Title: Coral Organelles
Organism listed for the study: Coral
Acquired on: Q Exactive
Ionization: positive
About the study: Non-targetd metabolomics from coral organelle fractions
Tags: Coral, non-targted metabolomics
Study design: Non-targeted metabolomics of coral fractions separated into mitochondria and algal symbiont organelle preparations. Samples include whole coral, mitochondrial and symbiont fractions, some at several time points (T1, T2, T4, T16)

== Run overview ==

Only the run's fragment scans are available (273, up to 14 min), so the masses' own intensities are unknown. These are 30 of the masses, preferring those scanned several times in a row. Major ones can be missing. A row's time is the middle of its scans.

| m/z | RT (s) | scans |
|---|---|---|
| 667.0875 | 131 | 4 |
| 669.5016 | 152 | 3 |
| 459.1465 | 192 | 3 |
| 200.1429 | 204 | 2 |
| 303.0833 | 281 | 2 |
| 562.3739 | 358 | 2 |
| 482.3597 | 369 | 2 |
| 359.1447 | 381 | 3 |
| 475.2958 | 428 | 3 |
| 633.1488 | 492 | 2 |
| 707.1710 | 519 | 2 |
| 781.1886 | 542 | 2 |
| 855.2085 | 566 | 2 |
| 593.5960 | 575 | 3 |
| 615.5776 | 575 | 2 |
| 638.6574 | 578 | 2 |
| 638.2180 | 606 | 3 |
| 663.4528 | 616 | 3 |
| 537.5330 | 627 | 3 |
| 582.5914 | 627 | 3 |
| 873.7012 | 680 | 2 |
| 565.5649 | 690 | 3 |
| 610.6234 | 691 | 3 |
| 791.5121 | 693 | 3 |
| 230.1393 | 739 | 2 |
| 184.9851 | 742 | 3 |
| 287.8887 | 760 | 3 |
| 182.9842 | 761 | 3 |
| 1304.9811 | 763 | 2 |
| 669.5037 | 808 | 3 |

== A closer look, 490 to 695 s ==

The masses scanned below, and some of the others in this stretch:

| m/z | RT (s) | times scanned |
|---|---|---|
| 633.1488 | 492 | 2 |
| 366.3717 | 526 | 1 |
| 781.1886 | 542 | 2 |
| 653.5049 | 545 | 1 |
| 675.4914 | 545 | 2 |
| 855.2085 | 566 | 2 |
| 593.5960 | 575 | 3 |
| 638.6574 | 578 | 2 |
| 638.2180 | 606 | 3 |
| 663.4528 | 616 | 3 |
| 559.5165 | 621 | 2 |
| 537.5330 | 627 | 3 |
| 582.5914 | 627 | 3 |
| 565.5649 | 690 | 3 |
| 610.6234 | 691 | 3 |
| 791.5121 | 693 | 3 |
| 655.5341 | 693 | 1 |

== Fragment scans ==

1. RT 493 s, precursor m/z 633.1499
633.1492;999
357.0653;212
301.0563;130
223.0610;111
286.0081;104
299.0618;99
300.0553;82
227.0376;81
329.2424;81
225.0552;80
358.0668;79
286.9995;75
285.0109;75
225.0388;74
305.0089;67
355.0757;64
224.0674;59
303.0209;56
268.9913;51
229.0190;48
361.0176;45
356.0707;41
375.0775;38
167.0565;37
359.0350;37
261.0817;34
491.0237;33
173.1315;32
Fragments with one fitting formula: 167.0565 C6H7N4O2+.

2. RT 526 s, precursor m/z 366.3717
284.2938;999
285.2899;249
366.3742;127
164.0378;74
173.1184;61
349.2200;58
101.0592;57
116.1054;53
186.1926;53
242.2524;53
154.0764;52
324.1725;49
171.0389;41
Best ion formula, uncertain: C24H48NO+. A better scan would help confirm this.

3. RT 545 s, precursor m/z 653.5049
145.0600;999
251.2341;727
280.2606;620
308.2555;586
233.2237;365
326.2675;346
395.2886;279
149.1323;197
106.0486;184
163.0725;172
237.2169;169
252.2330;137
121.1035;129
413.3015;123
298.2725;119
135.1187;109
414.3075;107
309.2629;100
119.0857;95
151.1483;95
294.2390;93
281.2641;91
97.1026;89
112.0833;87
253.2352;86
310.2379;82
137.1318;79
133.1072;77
Fragments with one fitting formula: 151.1483 C11H19+, 149.1323 C11H17+, 119.0857 C9H11+.

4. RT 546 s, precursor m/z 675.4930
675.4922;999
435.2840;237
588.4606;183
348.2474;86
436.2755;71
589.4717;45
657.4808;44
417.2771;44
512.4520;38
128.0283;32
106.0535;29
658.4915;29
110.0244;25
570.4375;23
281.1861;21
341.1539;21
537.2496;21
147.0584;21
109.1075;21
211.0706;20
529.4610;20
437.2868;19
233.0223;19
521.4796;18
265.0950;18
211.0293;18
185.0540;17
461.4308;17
Best ion formula, uncertain: C37H68N2NaO7+. (p = 0.86). Class: Carboxylic acids and derivatives.
Ranked candidates for C37H68N2O7 [M+Na]+:
  0.40 CC(C)CCCCCCCC=CCCC(=O)OC(CCCCCCCCCCCC(C)C)CC(=O)NCC(=O)NC(CO)C(=O)O
  0.06 CCCC=CCCCCCCCC(=O)OC(CCCCCCCCCC)CCCCCCCC(=O)NCC(=O)NC(CO)C(=O)O
  0.05 CCCCCC=CCCCCCCCC(=O)OC(CCCCCCCC)CCCCCCCC(=O)NCC(=O)NC(CO)C(=O)O
  0.49 other
Peak assignments:
  106.0535 C6H6N2+•
  110.0244 C5H4NO2+
  185.0540 C5H10N2NaO4+
  211.0706 C9H11N2O4+
  281.1861 C15H25N2O3+
  461.4308 C26H57N2O4+
  521.4796 C34H62N2Na+
  570.4375 C32H60NO7+
  657.4808 C37H66N2NaO6+ (loss of H2O)
  658.4915 C37H67N2NaO6+•
  675.4922 precursor

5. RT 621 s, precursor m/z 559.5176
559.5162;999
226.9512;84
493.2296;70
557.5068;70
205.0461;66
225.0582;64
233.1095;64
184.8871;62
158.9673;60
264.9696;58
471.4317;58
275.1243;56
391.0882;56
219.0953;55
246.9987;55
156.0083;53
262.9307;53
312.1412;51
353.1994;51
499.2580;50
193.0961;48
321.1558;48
Composition C34H68N2NaO2+; not identified further. Another ion of the same compound would help confirm this.

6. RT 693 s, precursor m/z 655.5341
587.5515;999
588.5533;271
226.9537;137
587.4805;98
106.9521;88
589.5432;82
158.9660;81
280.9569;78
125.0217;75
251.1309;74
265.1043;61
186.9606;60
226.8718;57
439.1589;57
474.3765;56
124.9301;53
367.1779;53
Likely inorganic or metal-containing ion. (p = 0.65)

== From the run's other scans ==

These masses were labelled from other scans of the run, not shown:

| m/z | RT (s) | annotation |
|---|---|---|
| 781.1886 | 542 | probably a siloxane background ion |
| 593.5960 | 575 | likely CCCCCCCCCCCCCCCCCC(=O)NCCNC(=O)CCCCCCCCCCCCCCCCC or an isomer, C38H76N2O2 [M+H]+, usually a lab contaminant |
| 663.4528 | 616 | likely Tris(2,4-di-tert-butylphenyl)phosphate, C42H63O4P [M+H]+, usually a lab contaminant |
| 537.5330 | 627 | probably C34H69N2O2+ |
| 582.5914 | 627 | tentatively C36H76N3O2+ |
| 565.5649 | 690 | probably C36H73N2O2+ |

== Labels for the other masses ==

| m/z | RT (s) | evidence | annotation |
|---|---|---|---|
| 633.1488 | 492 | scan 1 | unassigned |
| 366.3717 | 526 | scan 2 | tentatively C24H48NO+ |
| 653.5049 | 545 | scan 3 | unassigned |
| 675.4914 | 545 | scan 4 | tentatively C37H68N2NaO7+ |
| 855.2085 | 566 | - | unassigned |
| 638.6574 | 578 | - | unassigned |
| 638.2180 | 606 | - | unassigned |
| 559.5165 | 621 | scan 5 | probably C34H68N2NaO2+ |
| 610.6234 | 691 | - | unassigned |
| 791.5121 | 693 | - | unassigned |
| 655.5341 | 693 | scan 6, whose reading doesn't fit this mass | unassigned |